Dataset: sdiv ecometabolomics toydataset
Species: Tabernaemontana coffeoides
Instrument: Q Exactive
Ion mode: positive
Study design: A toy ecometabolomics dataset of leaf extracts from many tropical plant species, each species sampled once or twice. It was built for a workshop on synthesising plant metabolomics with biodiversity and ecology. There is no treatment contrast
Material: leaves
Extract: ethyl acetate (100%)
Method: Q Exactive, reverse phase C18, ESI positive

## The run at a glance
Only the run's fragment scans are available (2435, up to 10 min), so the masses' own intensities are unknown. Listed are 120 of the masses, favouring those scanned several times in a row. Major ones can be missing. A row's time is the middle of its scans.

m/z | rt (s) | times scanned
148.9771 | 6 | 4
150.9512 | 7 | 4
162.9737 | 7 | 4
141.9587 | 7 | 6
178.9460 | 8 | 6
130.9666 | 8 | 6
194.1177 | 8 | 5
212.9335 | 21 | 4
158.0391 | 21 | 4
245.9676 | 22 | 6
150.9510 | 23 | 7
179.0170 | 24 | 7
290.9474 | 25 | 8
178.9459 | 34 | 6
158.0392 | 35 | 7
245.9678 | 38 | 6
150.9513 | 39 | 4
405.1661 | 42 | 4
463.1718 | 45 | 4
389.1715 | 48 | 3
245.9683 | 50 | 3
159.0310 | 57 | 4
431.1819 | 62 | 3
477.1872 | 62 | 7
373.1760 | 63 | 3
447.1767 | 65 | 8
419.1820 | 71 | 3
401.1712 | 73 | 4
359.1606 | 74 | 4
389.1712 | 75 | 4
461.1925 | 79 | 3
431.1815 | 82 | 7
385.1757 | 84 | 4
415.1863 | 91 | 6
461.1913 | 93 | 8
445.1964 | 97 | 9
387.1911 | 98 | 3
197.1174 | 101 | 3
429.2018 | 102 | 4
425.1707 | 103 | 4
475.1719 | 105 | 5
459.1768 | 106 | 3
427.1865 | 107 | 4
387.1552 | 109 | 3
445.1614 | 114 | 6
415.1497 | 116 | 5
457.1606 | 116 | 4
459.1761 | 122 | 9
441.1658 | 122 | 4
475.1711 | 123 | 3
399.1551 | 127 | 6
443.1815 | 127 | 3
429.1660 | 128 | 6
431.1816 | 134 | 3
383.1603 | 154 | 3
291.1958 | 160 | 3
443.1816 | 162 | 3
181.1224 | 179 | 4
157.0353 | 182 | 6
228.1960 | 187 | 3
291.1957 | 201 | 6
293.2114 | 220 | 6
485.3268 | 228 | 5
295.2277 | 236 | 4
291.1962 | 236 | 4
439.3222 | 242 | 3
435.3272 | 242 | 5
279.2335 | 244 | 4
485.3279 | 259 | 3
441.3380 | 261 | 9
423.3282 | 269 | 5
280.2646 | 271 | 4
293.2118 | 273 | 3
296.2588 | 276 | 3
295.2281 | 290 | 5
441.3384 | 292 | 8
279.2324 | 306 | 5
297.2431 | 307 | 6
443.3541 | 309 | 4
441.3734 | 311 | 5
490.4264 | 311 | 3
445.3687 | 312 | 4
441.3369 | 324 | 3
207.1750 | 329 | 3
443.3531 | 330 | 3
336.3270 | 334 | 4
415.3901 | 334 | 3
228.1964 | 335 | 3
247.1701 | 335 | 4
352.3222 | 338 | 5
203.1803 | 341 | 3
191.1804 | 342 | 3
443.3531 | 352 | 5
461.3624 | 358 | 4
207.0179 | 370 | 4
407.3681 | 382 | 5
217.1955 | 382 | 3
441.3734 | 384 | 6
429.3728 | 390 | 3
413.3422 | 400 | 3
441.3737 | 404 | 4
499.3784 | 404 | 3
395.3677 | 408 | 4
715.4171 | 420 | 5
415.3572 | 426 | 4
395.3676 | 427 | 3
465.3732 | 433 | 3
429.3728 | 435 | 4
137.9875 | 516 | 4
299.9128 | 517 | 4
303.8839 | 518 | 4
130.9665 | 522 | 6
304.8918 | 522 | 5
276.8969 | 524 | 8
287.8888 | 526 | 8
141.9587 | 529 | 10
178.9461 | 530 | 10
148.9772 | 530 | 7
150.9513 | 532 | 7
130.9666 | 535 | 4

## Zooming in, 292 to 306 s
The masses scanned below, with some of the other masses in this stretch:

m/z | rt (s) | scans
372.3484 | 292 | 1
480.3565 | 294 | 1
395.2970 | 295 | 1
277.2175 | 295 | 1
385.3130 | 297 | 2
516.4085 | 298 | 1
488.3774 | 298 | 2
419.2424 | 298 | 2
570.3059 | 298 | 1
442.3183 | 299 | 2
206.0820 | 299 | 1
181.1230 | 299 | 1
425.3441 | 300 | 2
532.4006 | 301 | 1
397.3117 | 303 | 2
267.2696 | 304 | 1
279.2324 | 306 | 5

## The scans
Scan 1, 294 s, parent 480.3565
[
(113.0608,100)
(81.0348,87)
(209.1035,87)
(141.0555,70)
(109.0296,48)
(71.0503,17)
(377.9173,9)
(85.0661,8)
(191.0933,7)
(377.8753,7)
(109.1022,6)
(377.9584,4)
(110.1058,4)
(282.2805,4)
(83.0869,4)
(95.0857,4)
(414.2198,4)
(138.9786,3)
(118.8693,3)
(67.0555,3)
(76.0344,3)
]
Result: Small ions: 113.0608 C6H9O2+, 109.1022 C8H13+, 109.0296 C6H5O2+, 85.0661 C5H9O+, 81.0348 C5H5O+, 71.0503 C4H7O+. Formula candidates: C24H50NO8+, score 0.20.

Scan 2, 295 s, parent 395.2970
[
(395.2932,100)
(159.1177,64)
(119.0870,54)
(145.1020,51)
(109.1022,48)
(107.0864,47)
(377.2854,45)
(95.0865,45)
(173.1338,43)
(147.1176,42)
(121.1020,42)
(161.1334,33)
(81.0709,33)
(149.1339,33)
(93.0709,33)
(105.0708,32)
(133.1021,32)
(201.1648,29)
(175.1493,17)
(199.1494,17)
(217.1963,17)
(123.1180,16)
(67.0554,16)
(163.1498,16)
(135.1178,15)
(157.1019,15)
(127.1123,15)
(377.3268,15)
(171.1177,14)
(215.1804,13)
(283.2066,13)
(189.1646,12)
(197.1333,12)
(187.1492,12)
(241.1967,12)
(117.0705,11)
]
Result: C27H39O2+; most likely C27H42O4 as [M+H-2H2O]+. No structure assigned. Class: Steroids and steroid derivatives.
Assigned peaks:
  395.2932: precursor
  377.2854: C27H37O+ (H2O lost)
  283.2066: C20H27O+
  241.1967: C18H25+
  217.1963: C16H25+
  215.1804: C16H23+
  201.1648: C15H21+
  199.1494: C15H19+
  197.1333: C15H17+
  189.1646: C14H21+
  187.1492: C14H19+
  175.1493: C13H19+
  173.1338: C13H17+
  171.1177: C13H15+
  163.1498: C12H19+
  161.1334: C12H17+
  159.1177: C12H15+
  157.1019: C12H13+
  149.1339: C11H17+
  147.1176: C11H15+
  145.1020: C11H13+
  135.1178: C10H15+
  133.1021: C10H13+
  127.1123: C8H15O+
  123.1180: C9H15+
  119.0870: C9H11+
  117.0705: C9H9+
  109.1022: C8H13+
  107.0864: C8H11+
  105.0708: C8H9+
  95.0865: C7H11+
  93.0709: C7H9+
  81.0709: C6H9+
  67.0554: C5H7+

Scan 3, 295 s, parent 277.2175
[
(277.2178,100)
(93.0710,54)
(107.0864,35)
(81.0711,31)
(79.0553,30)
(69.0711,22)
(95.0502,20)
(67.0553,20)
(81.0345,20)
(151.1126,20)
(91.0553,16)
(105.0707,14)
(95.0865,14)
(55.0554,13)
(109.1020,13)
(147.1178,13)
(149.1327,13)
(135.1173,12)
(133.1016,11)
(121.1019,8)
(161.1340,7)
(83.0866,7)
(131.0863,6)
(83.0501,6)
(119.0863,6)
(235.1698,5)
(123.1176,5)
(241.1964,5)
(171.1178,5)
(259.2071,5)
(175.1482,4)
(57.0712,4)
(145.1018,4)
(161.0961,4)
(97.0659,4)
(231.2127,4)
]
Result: The ion is C18H29O2+. Class: Fatty Acyls. A better scan would help confirm this.
Assigned peaks:
  277.2178: precursor
  259.2071: C18H27O+ (H2O lost)
  241.1964: C18H25+ (2 H2O lost)
  235.1698: C15H23O2+ (C3H6 lost)
  231.2127: C17H27+ (CH2O2 lost)
  175.1482: C13H19+
  161.1340: C12H17+
  161.0961: C11H13O+
  151.1126: C10H15O+
  149.1327: C11H17+
  147.1178: C11H15+
  145.1018: C11H13+
  135.1173: C10H15+
  133.1016: C10H13+
  131.0863: C10H11+
  123.1176: C9H15+
  119.0863: C9H11+
  109.1020: C8H13+
  107.0864: C8H11+
  105.0707: C8H9+
  97.0659: C6H9O+
  95.0865: C7H11+
  95.0502: C6H7O+
  93.0710: C7H9+
  91.0553: C7H7+
  83.0866: C6H11+
  83.0501: C5H7O+
  81.0711: C6H9+
  81.0345: C5H5O+
  79.0553: C6H7+
  69.0711: C5H9+
  67.0553: C5H7+
  57.0712: C4H9+
  55.0554: C4H7+

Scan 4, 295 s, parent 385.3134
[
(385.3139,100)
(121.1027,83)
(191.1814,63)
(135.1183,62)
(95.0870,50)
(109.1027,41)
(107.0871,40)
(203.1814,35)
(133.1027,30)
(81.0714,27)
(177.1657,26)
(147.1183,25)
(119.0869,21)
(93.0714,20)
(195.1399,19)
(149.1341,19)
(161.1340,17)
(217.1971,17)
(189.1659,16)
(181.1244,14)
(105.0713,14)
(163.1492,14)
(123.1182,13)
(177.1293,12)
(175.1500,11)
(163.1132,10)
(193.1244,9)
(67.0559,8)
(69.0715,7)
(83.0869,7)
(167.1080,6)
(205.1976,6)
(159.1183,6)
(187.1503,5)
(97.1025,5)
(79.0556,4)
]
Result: The ion is C26H41O2+.
Assigned peaks:
  385.3139: precursor
  217.1971: C16H25+
  203.1814: C15H23+
  195.1399: C12H19O2+
  193.1244: C12H17O2+
  191.1814: C14H23+
  189.1659: C14H21+
  187.1503: C14H19+
  181.1244: C11H17O2+
  177.1657: C13H21+
  177.1293: C12H17O+
  175.1500: C13H19+
  167.1080: C10H15O2+
  163.1492: C12H19+
  163.1132: C11H15O+
  161.1340: C12H17+
  159.1183: C12H15+
  149.1341: C11H17+
  147.1183: C11H15+
  135.1183: C10H15+
  133.1027: C10H13+
  123.1182: C9H15+
  119.0869: C9H11+
  109.1027: C8H13+
  107.0871: C8H11+
  105.0713: C8H9+
  97.1025: C7H13+
  95.0870: C7H11+
  93.0714: C7H9+
  83.0869: C6H11+
  81.0714: C6H9+
  79.0556: C6H7+

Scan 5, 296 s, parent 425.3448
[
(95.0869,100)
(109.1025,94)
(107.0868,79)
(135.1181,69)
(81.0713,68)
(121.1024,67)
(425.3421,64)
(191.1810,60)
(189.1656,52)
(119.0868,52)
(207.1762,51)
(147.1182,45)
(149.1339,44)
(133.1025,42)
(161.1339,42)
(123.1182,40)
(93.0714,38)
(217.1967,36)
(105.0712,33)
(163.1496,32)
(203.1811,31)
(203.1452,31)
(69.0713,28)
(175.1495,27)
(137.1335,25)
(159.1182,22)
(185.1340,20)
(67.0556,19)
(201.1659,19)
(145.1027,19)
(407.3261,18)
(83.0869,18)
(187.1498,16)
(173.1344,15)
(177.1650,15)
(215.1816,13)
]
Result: The ion is C29H45O2+.
Structure candidates, most likely first:
  10% CC(=O)C1CCC2(C=O)CCC3(C)C(CCC4C5(C)CCC(O)C(C)(C)C5CCC43C)C12 as [M+H-H2O]+
  7% C=C(C)C1CCC2(C=O)CCC3(C)C(CCC4C5(C)CCC(=O)C(C)C5CCC43C)C12 as [M+H]+
  83% none of these
Assigned peaks:
  425.3421: precursor
  217.1967: C16H25+
  215.1816: C16H23+
  207.1762: C14H23O+
  203.1811: C15H23+
  203.1452: C14H19O+
  201.1659: C15H21+
  191.1810: C14H23+
  189.1656: C14H21+
  187.1498: C14H19+
  185.1340: C14H17+
  177.1650: C13H21+
  175.1495: C13H19+
  173.1344: C13H17+
  163.1496: C12H19+
  161.1339: C12H17+
  159.1182: C12H15+
  149.1339: C11H17+
  147.1182: C11H15+
  145.1027: C11H13+
  137.1335: C10H17+
  135.1181: C10H15+
  133.1025: C10H13+
  123.1182: C9H15+
  119.0868: C9H11+
  109.1025: C8H13+
  107.0868: C8H11+
  105.0712: C8H9+
  95.0869: C7H11+
  93.0714: C7H9+
  83.0869: C6H11+
  81.0713: C6H9+
  69.0713: C5H9+
  67.0556: C5H7+

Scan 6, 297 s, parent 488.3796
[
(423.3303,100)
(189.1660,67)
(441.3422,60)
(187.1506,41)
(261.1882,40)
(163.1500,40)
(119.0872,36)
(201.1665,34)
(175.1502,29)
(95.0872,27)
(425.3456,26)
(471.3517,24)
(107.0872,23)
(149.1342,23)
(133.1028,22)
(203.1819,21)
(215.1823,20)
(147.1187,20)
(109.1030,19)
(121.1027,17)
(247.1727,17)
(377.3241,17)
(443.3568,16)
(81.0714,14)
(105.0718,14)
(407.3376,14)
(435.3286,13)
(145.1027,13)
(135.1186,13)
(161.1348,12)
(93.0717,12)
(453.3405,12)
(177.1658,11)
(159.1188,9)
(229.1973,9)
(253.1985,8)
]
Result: Small ions: 163.1500 C12H19+, 149.1342 C11H17+, 147.1187 C11H15+, 145.1027 C11H13+, 135.1186 C10H15+, 133.1028 C10H13+, 119.0872 C9H11+, 107.0872 C8H11+.

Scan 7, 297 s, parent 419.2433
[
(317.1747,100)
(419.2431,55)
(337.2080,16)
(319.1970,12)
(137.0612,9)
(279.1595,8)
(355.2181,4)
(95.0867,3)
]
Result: C22H36NaO6+; most likely C22H36O6 as [M+Na]+. No structure assigned.
Assigned peaks:
  419.2431: precursor
  137.0612: C8H9O2+

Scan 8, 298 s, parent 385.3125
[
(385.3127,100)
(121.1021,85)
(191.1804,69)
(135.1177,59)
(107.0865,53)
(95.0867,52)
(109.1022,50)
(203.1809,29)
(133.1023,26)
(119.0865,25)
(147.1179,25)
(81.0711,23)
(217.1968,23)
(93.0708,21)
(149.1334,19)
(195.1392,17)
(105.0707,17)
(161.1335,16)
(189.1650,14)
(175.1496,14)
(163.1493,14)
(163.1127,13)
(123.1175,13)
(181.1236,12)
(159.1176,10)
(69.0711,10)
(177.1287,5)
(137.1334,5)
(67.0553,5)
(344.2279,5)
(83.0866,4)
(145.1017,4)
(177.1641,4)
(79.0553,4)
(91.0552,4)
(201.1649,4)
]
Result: The ion is C26H41O2+.
Assigned peaks:
  385.3127: precursor
  217.1968: C16H25+
  203.1809: C15H23+
  201.1649: C15H21+
  195.1392: C12H19O2+
  191.1804: C14H23+
  189.1650: C14H21+
  181.1236: C11H17O2+
  177.1641: C13H21+
  177.1287: C12H17O+
  175.1496: C13H19+
  163.1493: C12H19+
  163.1127: C11H15O+
  161.1335: C12H17+
  159.1176: C12H15+
  149.1334: C11H17+
  147.1179: C11H15+
  145.1017: C11H13+
  137.1334: C10H17+
  135.1177: C10H15+
  133.1023: C10H13+
  123.1175: C9H15+
  119.0865: C9H11+
  109.1022: C8H13+
  107.0865: C8H11+
  105.0707: C8H9+
  95.0867: C7H11+
  93.0708: C7H9+
  91.0552: C7H7+
  83.0866: C6H11+
  81.0711: C6H9+
  79.0553: C6H7+
  69.0711: C5H9+
  67.0553: C5H7+

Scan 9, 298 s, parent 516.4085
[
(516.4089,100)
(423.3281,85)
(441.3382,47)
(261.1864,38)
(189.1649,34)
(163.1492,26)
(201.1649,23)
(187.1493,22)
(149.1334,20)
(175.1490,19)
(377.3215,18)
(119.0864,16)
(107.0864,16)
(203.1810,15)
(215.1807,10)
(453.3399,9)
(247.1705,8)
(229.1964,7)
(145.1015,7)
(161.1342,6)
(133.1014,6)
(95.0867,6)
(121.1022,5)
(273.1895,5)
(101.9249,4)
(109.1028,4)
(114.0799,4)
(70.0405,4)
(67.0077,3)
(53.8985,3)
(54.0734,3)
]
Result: The ion is C32H54NO4+.
Assigned peaks:
  516.4089: precursor
  453.3399: C30H45O3+
  441.3382: C29H45O3+ (C3H9NO lost)
  423.3281: C29H43O2+
  261.1864: C17H25O2+
  247.1705: C16H23O2+
  229.1964: C17H25+
  215.1807: C16H23+
  203.1810: C15H23+
  201.1649: C15H21+
  189.1649: C14H21+
  187.1493: C14H19+
  175.1490: C13H19+
  163.1492: C12H19+
  161.1342: C12H17+
  149.1334: C11H17+
  145.1015: C11H13+
  133.1014: C10H13+
  119.0864: C9H11+
  109.1028: C8H13+
  107.0864: C8H11+
  95.0867: C7H11+

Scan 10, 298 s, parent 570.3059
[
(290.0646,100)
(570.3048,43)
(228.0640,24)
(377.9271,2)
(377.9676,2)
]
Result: Formula candidates: C30H45NNaO8+, score 0.11.

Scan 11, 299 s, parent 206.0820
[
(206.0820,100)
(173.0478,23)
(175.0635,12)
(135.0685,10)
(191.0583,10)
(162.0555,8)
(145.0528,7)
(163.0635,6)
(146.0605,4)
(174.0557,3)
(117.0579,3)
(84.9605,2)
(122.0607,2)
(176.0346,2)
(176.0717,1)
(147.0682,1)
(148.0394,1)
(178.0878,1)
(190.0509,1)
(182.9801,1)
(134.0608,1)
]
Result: C11H12NO3+; most likely C11H11NO3 as [M+H]+. No structure assigned.
Assigned peaks:
  206.0820: precursor
  191.0583: C10H9NO3+•
  176.0717: C10H10NO2+ (CH2O lost)
  176.0346: C9H6NO3+ (C2H6 lost)
  175.0635: C10H9NO2+•
  174.0557: C10H8NO2+ (CH4O lost)
  173.0478: C10H7NO2+•
  163.0635: C9H9NO2+•
  162.0555: C9H8NO2+ (C2H4O lost)
  146.0605: C9H8NO+ (C2H4O2 lost)
  145.0528: C9H7NO+•
  135.0685: C8H9NO+•
  122.0607: C7H8NO+ (C4H4O2 lost)
  117.0579: C8H7N+•

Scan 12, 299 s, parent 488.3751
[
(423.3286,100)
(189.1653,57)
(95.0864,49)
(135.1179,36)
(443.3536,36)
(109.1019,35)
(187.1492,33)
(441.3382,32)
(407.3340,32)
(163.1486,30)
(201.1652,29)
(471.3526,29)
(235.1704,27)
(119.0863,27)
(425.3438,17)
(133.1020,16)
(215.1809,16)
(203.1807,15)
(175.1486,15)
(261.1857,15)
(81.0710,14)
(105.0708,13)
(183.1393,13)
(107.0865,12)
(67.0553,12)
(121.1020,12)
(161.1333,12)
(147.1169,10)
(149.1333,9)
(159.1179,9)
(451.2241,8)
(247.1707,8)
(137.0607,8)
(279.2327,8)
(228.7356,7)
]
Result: The ion is C30H50NO4+.
Assigned peaks:
  443.3536: C29H47O3+ (CH3NO lost)
  441.3382: C29H45O3+ (CH5NO lost)
  425.3438: C29H45O2+ (CH5NO2 lost)
  423.3286: C29H43O2+
  407.3340: C29H43O+
  279.2327: C18H31O2+
  261.1857: C17H25O2+
  247.1707: C16H23O2+
  235.1704: C15H23O2+
  215.1809: C16H23+
  203.1807: C15H23+
  201.1652: C15H21+
  189.1653: C14H21+
  187.1492: C14H19+
  183.1393: C11H19O2+
  175.1486: C13H19+
  163.1486: C12H19+
  161.1333: C12H17+
  159.1179: C12H15+
  149.1333: C11H17+
  147.1169: C11H15+
  137.0607: C8H9O2+
  135.1179: C10H15+
  133.1020: C10H13+
  119.0863: C9H11+
  109.1019: C8H13+
  107.0865: C8H11+
  105.0708: C8H9+
  95.0864: C7H11+
  81.0710: C6H9+
  67.0553: C5H7+

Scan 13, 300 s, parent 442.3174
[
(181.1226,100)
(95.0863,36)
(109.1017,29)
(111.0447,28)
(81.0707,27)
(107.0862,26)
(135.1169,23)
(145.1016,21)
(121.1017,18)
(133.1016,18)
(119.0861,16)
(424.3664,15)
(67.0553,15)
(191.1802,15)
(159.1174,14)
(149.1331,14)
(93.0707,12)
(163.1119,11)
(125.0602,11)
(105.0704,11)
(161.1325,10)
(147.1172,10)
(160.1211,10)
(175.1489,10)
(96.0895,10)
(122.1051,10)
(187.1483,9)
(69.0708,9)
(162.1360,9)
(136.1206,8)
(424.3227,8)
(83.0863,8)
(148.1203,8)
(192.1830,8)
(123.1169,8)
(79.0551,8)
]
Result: C24H44NO6+; most likely C24H40O6 as [M+NH4]+. No structure assigned.
Assigned peaks:
  191.1802: C14H23+
  187.1483: C14H19+
  181.1226: C11H17O2+
  175.1489: C13H19+
  163.1119: C11H15O+
  161.1325: C12H17+
  159.1174: C12H15+
  149.1331: C11H17+
  147.1172: C11H15+
  145.1016: C11H13+
  135.1169: C10H15+
  133.1016: C10H13+
  125.0602: C7H9O2+
  123.1169: C9H15+
  119.0861: C9H11+
  111.0447: C6H7O2+
  109.1017: C8H13+
  107.0862: C8H11+
  105.0704: C8H9+
  95.0863: C7H11+
  93.0707: C7H9+
  83.0863: C6H11+
  81.0707: C6H9+
  79.0551: C6H7+
  69.0708: C5H9+
  67.0553: C5H7+

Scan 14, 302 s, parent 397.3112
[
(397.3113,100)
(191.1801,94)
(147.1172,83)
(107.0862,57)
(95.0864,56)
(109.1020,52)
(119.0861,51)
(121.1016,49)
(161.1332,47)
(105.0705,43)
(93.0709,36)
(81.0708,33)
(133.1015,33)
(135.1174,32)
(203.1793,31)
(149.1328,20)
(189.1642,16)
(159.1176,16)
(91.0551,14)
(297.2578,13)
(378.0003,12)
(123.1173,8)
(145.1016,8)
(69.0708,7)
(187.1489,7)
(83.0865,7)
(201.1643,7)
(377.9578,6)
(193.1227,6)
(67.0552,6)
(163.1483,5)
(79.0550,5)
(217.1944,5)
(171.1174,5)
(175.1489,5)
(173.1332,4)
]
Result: The ion is C27H41O2+.
Assigned peaks:
  397.3113: precursor
  297.2578: C22H33+
  203.1793: C15H23+
  201.1643: C15H21+
  193.1227: C12H17O2+
  191.1801: C14H23+
  189.1642: C14H21+
  187.1489: C14H19+
  175.1489: C13H19+
  173.1332: C13H17+
  171.1174: C13H15+
  163.1483: C12H19+
  161.1332: C12H17+
  159.1176: C12H15+
  149.1328: C11H17+
  147.1172: C11H15+
  145.1016: C11H13+
  135.1174: C10H15+
  133.1015: C10H13+
  123.1173: C9H15+
  119.0861: C9H11+
  109.1020: C8H13+
  107.0862: C8H11+
  105.0705: C8H9+
  95.0864: C7H11+
  93.0709: C7H9+
  91.0551: C7H7+
  83.0865: C6H11+
  81.0708: C6H9+
  79.0550: C6H7+
  69.0708: C5H9+
  67.0552: C5H7+

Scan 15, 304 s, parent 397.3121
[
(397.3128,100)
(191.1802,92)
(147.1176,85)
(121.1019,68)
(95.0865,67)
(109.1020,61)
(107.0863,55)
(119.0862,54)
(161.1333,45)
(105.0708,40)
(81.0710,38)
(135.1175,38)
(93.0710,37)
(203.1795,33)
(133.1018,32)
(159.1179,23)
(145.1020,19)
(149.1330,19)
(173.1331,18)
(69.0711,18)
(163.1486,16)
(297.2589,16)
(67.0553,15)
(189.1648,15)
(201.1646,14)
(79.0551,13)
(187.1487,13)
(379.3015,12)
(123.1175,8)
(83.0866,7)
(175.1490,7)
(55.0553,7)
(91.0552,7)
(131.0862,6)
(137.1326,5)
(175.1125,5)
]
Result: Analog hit: Trametenolic acid | CC(C)=CCCC(C(=O)O)C1CCC2(C)C3=C(CCC12C)C1(C)CCC(O)C(C)(C)C1CC3 | [M+H-H2O]+ | delta -42.0470 | -C3H6. Ion formula C27H41O2+.
Assigned peaks:
  397.3128: precursor
  297.2589: C22H33+
  203.1795: C15H23+
  201.1646: C15H21+
  191.1802: C14H23+
  189.1648: C14H21+
  187.1487: C14H19+
  175.1490: C13H19+
  173.1331: C13H17+
  161.1333: C12H17+
  159.1179: C12H15+
  149.1330: C11H17+
  147.1176: C11H15+
  145.1020: C11H13+
  137.1326: C10H17+
  135.1175: C10H15+
  133.1018: C10H13+
  131.0862: C10H11+
  123.1175: C9H15+
  119.0862: C9H11+
  109.1020: C8H13+
  107.0863: C8H11+
  105.0708: C8H9+
  95.0865: C7H11+
  93.0710: C7H9+
  91.0552: C7H7+
  83.0866: C6H11+
  81.0710: C6H9+
  79.0551: C6H7+
  69.0711: C5H9+
  67.0553: C5H7+
  55.0553: C4H7+

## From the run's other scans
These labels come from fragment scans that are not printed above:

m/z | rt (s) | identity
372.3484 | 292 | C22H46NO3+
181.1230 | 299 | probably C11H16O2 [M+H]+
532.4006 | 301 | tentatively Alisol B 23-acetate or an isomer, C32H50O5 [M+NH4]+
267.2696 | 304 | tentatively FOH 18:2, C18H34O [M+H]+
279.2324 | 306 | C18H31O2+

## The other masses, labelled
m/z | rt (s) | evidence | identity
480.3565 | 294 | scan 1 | no label
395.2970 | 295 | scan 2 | probably C27H42O4 [M+H-2H2O]+
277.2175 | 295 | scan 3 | probably C18H29O2+
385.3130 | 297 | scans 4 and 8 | C26H41O2+
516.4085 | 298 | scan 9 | C32H54NO4+
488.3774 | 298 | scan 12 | C30H50NO4+
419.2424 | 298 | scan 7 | probably C22H36O6 [M+Na]+
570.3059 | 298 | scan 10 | no label
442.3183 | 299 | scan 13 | probably C24H40O6 [M+NH4]+
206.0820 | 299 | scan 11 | probably C11H11NO3 [M+H]+
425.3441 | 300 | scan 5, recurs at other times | C29H45O2+ (perhaps background, or a peak's tail)
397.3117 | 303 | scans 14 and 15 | C27H41O2+